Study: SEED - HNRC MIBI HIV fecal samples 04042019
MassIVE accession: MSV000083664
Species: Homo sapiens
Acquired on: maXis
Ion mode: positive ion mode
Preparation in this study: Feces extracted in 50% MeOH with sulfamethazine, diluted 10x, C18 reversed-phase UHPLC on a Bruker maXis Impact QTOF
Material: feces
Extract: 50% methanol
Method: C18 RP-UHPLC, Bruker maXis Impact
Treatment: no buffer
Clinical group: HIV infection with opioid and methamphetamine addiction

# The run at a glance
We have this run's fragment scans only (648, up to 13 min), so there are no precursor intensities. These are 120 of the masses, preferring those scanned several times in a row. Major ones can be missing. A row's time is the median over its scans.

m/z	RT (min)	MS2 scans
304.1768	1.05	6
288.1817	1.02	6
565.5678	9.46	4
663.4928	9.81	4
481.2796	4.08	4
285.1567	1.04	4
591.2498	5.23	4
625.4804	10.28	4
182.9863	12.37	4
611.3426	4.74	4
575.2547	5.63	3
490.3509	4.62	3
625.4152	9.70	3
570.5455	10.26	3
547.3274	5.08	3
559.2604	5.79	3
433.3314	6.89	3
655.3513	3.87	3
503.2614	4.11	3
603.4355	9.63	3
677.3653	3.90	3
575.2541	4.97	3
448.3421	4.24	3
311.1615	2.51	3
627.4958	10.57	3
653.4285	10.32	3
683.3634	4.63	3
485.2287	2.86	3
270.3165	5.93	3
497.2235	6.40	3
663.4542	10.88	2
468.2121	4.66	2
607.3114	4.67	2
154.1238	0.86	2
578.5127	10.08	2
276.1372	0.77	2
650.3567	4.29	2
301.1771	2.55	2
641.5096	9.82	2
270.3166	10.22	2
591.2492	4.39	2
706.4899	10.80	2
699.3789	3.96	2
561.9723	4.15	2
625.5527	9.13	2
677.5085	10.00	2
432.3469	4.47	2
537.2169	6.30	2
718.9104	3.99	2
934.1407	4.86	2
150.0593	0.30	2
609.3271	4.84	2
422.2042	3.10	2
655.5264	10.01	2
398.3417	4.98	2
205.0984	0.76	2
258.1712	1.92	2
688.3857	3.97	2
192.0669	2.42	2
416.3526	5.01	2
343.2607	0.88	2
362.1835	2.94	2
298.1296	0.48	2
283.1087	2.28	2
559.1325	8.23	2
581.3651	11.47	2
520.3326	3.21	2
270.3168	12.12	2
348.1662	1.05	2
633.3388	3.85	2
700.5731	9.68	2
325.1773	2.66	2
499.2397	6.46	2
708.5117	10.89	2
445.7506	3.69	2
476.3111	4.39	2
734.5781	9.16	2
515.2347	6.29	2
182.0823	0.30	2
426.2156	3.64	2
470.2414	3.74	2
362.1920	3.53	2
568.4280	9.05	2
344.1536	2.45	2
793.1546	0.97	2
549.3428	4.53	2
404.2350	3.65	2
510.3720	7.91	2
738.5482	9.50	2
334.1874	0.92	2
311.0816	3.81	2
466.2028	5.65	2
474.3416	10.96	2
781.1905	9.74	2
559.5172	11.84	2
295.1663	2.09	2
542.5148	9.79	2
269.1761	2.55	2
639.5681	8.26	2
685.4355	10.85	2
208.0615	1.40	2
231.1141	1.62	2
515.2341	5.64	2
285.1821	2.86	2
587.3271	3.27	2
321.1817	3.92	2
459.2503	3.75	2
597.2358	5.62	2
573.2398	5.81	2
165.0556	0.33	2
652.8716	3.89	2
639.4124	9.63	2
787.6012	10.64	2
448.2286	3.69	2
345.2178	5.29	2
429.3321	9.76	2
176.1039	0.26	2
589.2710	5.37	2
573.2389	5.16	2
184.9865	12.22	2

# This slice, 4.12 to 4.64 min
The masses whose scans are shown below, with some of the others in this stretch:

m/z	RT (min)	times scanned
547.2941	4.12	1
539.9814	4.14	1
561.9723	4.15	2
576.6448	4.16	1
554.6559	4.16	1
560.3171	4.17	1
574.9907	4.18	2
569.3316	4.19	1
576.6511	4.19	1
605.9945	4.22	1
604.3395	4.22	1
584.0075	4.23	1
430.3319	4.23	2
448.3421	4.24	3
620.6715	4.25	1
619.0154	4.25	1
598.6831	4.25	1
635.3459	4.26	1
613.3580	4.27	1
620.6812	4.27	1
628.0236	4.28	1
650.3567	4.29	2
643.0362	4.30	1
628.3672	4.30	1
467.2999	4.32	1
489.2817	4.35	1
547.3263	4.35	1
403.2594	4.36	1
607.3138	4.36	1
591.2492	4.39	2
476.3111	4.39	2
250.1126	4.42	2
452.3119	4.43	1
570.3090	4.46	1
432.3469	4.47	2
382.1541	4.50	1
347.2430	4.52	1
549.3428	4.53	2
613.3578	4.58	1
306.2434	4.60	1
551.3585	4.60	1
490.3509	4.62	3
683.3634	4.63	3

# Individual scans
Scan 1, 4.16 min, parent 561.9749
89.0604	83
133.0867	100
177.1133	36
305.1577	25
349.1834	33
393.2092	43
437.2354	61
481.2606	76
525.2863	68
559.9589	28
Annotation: By mass alone: 89.0604 C4H9O2+. Commonly read as 89.0604 (polyethylene glycol unit), though other structures fit. No formula scored well. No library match.

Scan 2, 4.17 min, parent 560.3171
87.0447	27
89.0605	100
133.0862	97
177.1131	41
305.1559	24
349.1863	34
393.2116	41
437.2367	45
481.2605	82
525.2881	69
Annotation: Tentatively Glu-CA, CC(CCC(=O)NC(CCC(=O)O)C(=O)O)C1CCC2C3C(O)CC4CC(O)CCC4(C)C3CC(O)C12C or a related isomer (C29H47NO8, [M+Na]+). Another ion of the same compound would help confirm this. (p = 0.57).
Peak assignments:
- 437.2367 C27H33O5+
- 87.0447 C4H7O2+

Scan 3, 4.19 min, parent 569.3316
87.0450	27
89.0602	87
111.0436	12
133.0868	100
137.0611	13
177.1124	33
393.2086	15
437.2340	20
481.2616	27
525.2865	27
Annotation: By mass alone: 89.0602 C4H9O2+, 87.0450 C4H7O2+. Commonly read as 89.0602 (polyethylene glycol unit), though other structures fit. No formula scored well. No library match.

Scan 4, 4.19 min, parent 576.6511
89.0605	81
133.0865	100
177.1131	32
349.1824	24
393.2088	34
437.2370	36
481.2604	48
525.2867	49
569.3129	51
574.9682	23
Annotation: By mass alone: 89.0605 C4H9O2+. Commonly read as 89.0605 (polyethylene glycol unit), though other structures fit. No formula scored well. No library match.

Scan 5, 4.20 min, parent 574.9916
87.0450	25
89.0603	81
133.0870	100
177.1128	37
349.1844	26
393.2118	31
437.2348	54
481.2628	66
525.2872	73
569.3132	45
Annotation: By mass alone: 89.0603 C4H9O2+, 87.0450 C4H7O2+. Commonly read as 89.0603 (polyethylene glycol unit), though other structures fit. No formula scored well. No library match.

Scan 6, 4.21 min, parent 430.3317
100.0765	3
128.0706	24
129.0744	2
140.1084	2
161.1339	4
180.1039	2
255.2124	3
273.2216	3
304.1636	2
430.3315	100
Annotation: C27H44NO3+; most likely C27H43NO3 as [M+H]+. No structure assigned. (p = 0.84). Likely class: Steroids and steroid derivatives.
Peak assignments:
- 430.3315 C27H44NO3+ (precursor)
- 273.2216 C19H29O+
- 255.2124 C19H27+
- 180.1039 C10H14NO2+
- 161.1339 C12H17+
- 140.1084 C8H14NO+
- 128.0706 C6H10NO2+
- 100.0765 C5H10NO+

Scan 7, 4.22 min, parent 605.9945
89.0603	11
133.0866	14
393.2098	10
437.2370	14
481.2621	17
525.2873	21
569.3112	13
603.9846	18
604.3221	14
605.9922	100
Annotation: By mass alone: 89.0603 C4H9O2+. Commonly read as 89.0603 (polyethylene glycol unit), though other structures fit. No formula scored well. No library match.

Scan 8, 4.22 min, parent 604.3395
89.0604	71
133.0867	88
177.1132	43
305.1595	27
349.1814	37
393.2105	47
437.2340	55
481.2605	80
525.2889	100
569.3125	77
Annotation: By mass alone: 89.0604 C4H9O2+. Commonly read as 89.0604 (polyethylene glycol unit), though other structures fit. No formula scored well. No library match.

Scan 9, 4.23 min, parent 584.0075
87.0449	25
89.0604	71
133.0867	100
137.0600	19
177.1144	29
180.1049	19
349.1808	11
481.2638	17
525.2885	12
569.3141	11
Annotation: By mass alone: 89.0604 C4H9O2+, 87.0449 C4H7O2+. Commonly read as 89.0604 (polyethylene glycol unit), though other structures fit. No formula scored well. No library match.

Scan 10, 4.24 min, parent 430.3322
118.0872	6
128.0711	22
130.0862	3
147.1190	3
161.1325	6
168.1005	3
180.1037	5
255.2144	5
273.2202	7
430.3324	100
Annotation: Ion formula probably C27H44NO3+. (p = 0.86).
Peak assignments:
- 430.3324 C27H44NO3+ (precursor)
- 273.2202 C19H29O+
- 255.2144 C19H27+
- 180.1037 C10H14NO2+
- 161.1325 C12H17+
- 147.1190 C11H15+
- 130.0862 C6H12NO2+
- 128.0711 C6H10NO2+
- 118.0872 C5H12NO2+

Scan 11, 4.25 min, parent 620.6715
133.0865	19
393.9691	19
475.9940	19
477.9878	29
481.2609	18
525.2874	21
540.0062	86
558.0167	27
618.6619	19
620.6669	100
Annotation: Likely inorganic or metal-containing ion. A better scan would help confirm this. (p = 0.74)

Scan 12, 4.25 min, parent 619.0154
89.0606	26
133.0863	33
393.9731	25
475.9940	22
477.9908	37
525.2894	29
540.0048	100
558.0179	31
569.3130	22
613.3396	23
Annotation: Likely inorganic or metal-containing ion. A better scan would help confirm this. (p = 0.78)

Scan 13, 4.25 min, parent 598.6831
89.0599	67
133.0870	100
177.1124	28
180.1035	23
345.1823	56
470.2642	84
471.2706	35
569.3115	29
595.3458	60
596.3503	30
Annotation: By mass alone: 89.0599 C4H9O2+. Commonly read as 89.0599 (polyethylene glycol unit), though other structures fit. No formula scored well. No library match.

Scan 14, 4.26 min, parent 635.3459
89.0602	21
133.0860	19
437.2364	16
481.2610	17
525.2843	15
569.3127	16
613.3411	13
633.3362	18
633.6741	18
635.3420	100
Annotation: By mass alone: 89.0602 C4H9O2+. Commonly read as 89.0602 (polyethylene glycol unit), though other structures fit. No formula scored well. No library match.

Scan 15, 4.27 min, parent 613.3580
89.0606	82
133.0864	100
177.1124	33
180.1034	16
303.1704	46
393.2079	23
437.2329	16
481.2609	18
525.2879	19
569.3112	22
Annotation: By mass alone: 89.0606 C4H9O2+. Commonly read as 89.0606 (polyethylene glycol unit), though other structures fit. No formula scored well. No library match.

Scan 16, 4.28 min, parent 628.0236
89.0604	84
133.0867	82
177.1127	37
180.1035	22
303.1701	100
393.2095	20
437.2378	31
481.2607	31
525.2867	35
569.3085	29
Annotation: By mass alone: 89.0604 C4H9O2+. Commonly read as 89.0604 (polyethylene glycol unit), though other structures fit. No formula scored well. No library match.

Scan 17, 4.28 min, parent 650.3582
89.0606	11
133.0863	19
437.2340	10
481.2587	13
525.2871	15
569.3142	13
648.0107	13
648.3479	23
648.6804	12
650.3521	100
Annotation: By mass alone: 89.0606 C4H9O2+. Commonly read as 89.0606 (polyethylene glycol unit), though other structures fit. No formula scored well. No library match.

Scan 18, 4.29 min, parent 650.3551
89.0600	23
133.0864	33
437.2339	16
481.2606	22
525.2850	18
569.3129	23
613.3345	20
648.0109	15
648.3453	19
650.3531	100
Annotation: Ion formula probably C35H48N5O7+. Another ion of the same compound would help confirm this. (p = 0.52).
Peak assignments:
- 650.3531 C35H48N5O7+ (precursor)
- 569.3129 C34H41N4O4+
- 481.2606 C29H37O6+

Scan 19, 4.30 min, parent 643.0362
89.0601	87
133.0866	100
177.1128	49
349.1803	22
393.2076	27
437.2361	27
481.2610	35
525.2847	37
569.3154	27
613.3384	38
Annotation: By mass alone: 89.0601 C4H9O2+. Commonly read as 89.0601 (polyethylene glycol unit), though other structures fit. No formula scored well. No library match.

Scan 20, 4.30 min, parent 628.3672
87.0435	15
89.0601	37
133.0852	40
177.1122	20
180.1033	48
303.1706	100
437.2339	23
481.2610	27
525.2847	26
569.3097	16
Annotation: By mass alone: 89.0601 C4H9O2+, 87.0435 C4H7O2+. Commonly read as 89.0601 (polyethylene glycol unit), though other structures fit. No formula scored well. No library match.

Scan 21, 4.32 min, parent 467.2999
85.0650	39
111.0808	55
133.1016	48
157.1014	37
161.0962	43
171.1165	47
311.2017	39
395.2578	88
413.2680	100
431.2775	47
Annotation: Ion formula C26H43O7+; adduct and structure open. (p = 0.96).
Peak assignments:
- 431.2775 C26H39O5+ (2 H2O lost)
- 413.2680 C26H37O4+ (3 H2O lost)
- 395.2578 C26H35O3+
- 171.1165 C13H15+
- 161.0962 C11H13O+
- 157.1014 C12H13+
- 133.1016 C10H13+
- 111.0808 C7H11O+
- 85.0650 C5H9O+

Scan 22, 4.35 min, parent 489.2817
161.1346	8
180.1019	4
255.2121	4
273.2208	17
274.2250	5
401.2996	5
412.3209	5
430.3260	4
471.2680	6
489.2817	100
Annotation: Ion formula C26H42NaO7+; adduct and structure open. Another ion of the same compound would help confirm this.

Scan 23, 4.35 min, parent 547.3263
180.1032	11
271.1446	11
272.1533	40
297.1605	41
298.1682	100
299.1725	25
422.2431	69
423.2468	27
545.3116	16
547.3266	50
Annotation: Ion formula probably C32H43N4O4+. A better scan would help confirm this. (p = 0.73).
Peak assignments:
- 547.3266 C32H43N4O4+ (precursor)
- 422.2431 C25H32N3O3+
- 180.1032 C10H14NO2+

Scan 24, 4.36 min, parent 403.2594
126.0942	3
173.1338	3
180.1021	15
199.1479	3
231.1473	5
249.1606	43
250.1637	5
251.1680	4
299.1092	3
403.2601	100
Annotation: Likely Mandelicacidbenzylester, CC(C)(NC(=O)C1CCC2C3CCC4NC(=O)C=CC4(C)C3CCC12C)C(=O)O (C23H34N2O4, [M+H]+). A better scan would help confirm this. (p = 0.72).
Candidates for C23H34N2O4 [M+H]+, with the chance of each:
- Mandelicacidbenzylester, CC(C)(NC(=O)C1CCC2C3CCC4NC(=O)C=CC4(C)C3CCC12C)C(=O)O, p=72%
- something else, p=28%
Peak assignments:
- 403.2601 C23H35N2O4+ (precursor)
- 249.1606 C14H21N2O2+
- 199.1479 C15H19+
- 180.1021 C10H14NO2+
- 173.1338 C13H17+

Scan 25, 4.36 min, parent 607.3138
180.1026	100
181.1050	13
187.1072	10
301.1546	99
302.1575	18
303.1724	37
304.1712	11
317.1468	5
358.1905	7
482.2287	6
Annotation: C33H43N4O7+; most likely C33H42N4O7 as [M+H]+. No structure assigned. (p = 0.73). Likely class: Tetrapyrroles and derivatives.
Peak assignments:
- 482.2287 C26H32N3O6+
- 317.1468 C12H21N4O6+
- 304.1712 C21H22NO+
- 303.1724 C17H23N2O3+
- 187.1072 C8H15N2O3+
- 180.1026 C10H14NO2+

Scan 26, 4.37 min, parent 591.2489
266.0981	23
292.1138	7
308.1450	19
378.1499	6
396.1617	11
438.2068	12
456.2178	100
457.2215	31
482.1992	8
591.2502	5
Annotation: C33H36FN2O7+; most likely C33H35FN2O7 as [M+H]+. No structure assigned. (p = 0.76).
Candidates for C33H35FN2O7 [M+H]+, with the chance of each:
- CC(C)c1c(C(=O)Nc2ccc(O)cc2)c(-c2ccccc2)c(-c2ccc(F)c(O)c2)n1CCC(O)CC(O)CC(=O)O (in silico), p=4%
- CC(C)c1c(C(=O)Nc2ccc(O)cc2)c(-c2cccc(O)c2)c(-c2ccc(F)cc2)n1CCC(O)CC(O)CC(=O)O (in silico), p=3%
- CC(C)c1c(C(=O)Nc2ccc(O)cc2)c(-c2ccccc2O)c(-c2ccc(F)cc2)n1CCC(O)CC(O)CC(=O)O (in silico), p=3%
- something else, p=90%

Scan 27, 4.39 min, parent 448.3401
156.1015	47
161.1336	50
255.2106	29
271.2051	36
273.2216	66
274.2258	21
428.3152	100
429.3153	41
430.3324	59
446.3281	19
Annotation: Ion formula C27H46NO4+; adduct and structure open. (p = 0.90). Likely class: Steroids and steroid derivatives. A better scan would help confirm this.
Peak assignments:
- 430.3324 C27H44NO3+ (H2O lost)
- 273.2216 C19H29O+
- 271.2051 C19H27O+
- 255.2106 C19H27+
- 161.1336 C12H17+
- 156.1015 C8H14NO2+

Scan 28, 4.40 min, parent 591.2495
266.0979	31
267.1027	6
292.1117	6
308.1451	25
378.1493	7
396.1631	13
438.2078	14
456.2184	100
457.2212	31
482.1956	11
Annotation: C33H36FN2O7+; most likely C33H35FN2O7 as [M+H]+. No structure assigned. (p = 0.75).
Candidates for C33H35FN2O7 [M+H]+, with the chance of each:
- CC(C)c1c(C(=O)Nc2ccc(O)cc2)c(-c2ccccc2)c(-c2ccc(F)c(O)c2)n1CCC(O)CC(O)CC(=O)O (in silico), p=4%
- CC(C)c1c(C(=O)Nc2ccc(O)cc2)c(-c2cccc(O)c2)c(-c2ccc(F)cc2)n1CCC(O)CC(O)CC(=O)O (in silico), p=3%
- CC(C)c1c(C(=O)Nc2ccc(O)cc2)c(-c2ccccc2O)c(-c2ccc(F)cc2)n1CCC(O)CC(O)CC(=O)O (in silico), p=3%
- something else, p=90%

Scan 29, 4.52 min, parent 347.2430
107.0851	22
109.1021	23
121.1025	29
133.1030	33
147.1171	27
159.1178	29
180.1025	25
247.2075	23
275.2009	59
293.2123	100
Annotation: C18H35O6+; most likely C18H34O6 as [M+H]+. No structure assigned. (p = 0.97). Likely class: Fatty Acyls.
Peak assignments:
- 293.2123 C18H29O3+ (3 H2O lost)
- 275.2009 C18H27O2+
- 247.2075 C17H27O+
- 159.1178 C12H15+
- 147.1171 C11H15+
- 133.1030 C10H13+
- 121.1025 C9H13+
- 109.1021 C8H13+
- 107.0851 C8H11+

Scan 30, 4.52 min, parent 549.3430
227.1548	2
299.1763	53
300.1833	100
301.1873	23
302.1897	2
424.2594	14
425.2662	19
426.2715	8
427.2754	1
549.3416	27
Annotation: C32H45N4O4+; most likely C32H44N4O4 as [M+H]+. No structure assigned. (p = 0.89). Likely class: Tetrapyrroles and derivatives. A better scan would help confirm this.
Peak assignments:
- 549.3416 C32H45N4O4+ (precursor)
- 424.2594 C25H34N3O3+

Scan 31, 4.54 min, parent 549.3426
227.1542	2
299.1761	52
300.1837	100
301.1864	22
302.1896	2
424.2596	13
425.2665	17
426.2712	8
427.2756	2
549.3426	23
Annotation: C32H45N4O4+; most likely C32H44N4O4 as [M+H]+. No structure assigned. (p = 0.88). Likely class: Tetrapyrroles and derivatives. A better scan would help confirm this.
Peak assignments:
- 549.3426 C32H45N4O4+ (precursor)
- 424.2596 C25H34N3O3+

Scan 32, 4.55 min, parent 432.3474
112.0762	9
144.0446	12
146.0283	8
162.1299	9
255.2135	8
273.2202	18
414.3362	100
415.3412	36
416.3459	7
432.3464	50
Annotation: Tentatively CC1CNC2C(C)C3C(CC4C5CCC6CC(O)CCC6(C)C5CCC43C)OC2(O)C1 or a related isomer (C27H45NO3, [M+H]+). (p = 0.51). Likely class: Steroids and steroid derivatives.
Candidates for C27H45NO3 [M+H]+, with the chance of each:
- CC1CNC2C(C)C3C(CC4C5CCC6CC(O)CCC6(C)C5CCC43C)OC2(O)C1, p=35%
- CC1CNC2(CC1O)OC1CC3C4CCC5CC(O)CCC5(C)C4CCC3(C)C1C2C, p=6%
- Peimine, CC1CCC2N(C1)CC1C3CC4C(CC(O)C5CC(O)CCC54C)C3CCC1C2(C)O, p=3%
- something else, p=56%
Peak assignments:
- 432.3464 C27H46NO3+ (precursor)
- 414.3362 C27H44NO2+ (H2O lost)
- 255.2135 C19H27+
- 162.1299 C11H16N+
- 144.0446 C9H6NO+
- 112.0762 C6H10NO+

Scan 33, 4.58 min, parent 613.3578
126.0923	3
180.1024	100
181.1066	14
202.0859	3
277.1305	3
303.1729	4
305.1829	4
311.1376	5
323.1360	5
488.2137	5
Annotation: C33H49N4O7+; most likely C33H48N4O7 as [M+H]+. No structure assigned. (p = 0.78). Likely class: Tetrapyrroles and derivatives. A better scan would help confirm this.
Peak assignments:
- 323.1360 C14H19N4O5+
- 311.1376 C13H19N4O5+
- 305.1829 C12H25N4O5+
- 180.1024 C10H14NO2+

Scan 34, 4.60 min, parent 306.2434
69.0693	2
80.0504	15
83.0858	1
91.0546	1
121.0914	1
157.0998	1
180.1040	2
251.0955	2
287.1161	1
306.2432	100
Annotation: Ion formula probably C19H32NO2+. (p = 0.80).
Peak assignments:
- 306.2432 C19H32NO2+ (precursor)
- 180.1040 C10H14NO2+
- 91.0546 C7H7+
- 83.0858 C6H11+
- 80.0504 C5H6N+
- 69.0693 C5H9+

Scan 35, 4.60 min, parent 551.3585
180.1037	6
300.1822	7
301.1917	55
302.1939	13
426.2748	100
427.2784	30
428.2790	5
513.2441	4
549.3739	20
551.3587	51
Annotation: Ion formula probably C32H47N4O4+. (p = 0.50).
Peak assignments:
- 551.3587 C32H47N4O4+ (precursor)
- 426.2748 C25H36N3O3+
- 180.1037 C10H14NO2+

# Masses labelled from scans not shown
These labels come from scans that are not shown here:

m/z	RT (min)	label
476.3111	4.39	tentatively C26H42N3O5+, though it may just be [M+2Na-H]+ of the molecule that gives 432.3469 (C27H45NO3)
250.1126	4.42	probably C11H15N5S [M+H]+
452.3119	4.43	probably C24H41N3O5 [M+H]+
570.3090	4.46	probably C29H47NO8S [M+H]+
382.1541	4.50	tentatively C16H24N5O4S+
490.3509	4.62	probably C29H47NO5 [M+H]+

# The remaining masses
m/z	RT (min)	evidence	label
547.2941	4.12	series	likely a PEG-type polymer or detergent, in a series 44.026 Da apart in neutral mass
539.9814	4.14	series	likely a PEG-type polymer or detergent, in a series 44.026 Da apart in neutral mass
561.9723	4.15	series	likely a PEG-type polymer or detergent, in a series 44.026 Da apart in neutral mass
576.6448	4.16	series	likely a PEG-type polymer or detergent, in a series 44.026 Da apart in neutral mass
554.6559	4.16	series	likely a PEG-type polymer or detergent, in a series 44.026 Da apart in neutral mass
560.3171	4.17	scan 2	tentatively Glu-CA or an isomer, C29H47NO8 [M+Na]+
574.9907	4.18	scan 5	not assigned
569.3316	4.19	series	likely a PEG-type polymer or detergent, in a series 44.026 Da apart in neutral mass
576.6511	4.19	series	likely a PEG-type polymer or detergent, in a series 44.026 Da apart in neutral mass
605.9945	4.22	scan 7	not assigned
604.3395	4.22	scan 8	not assigned
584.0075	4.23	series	likely a PEG-type polymer or detergent, in a series 44.026 Da apart in neutral mass
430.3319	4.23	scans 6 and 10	probably C27H43NO3 [M+H]+
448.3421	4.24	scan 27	probably C27H46NO4+
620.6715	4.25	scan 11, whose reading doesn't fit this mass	not assigned
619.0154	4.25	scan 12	probably an inorganic or metal-containing ion
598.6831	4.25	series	likely a PEG-type polymer or detergent, in a series 44.026 Da apart in neutral mass
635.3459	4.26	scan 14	not assigned
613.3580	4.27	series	likely a PEG-type polymer or detergent, in a series 44.026 Da apart in neutral mass
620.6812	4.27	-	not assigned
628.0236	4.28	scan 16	not assigned
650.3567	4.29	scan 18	tentatively C35H48N5O7+
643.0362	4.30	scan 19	not assigned
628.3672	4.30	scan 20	not assigned
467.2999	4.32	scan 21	C26H43O7+
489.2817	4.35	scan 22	probably C26H42NaO7+
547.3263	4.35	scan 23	tentatively C32H43N4O4+
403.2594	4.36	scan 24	likely Mandelicacidbenzylester, C23H34N2O4 [M+H]+
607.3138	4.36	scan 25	probably C33H42N4O7 [M+H]+
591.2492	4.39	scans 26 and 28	probably C33H35FN2O7 [M+H]+
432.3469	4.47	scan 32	tentatively CC1CNC2C(C)C3C(CC4C5CCC6CC(O)CCC6(C)C5CCC43C)OC2(O)C1 or an isomer, C27H45NO3 [M+H]+
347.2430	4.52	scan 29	probably C18H34O6 [M+H]+
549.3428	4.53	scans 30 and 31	probably C32H44N4O4 [M+H]+
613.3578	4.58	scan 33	probably C33H48N4O7 [M+H]+
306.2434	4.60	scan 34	tentatively C19H32NO2+
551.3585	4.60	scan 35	tentatively C32H47N4O4+
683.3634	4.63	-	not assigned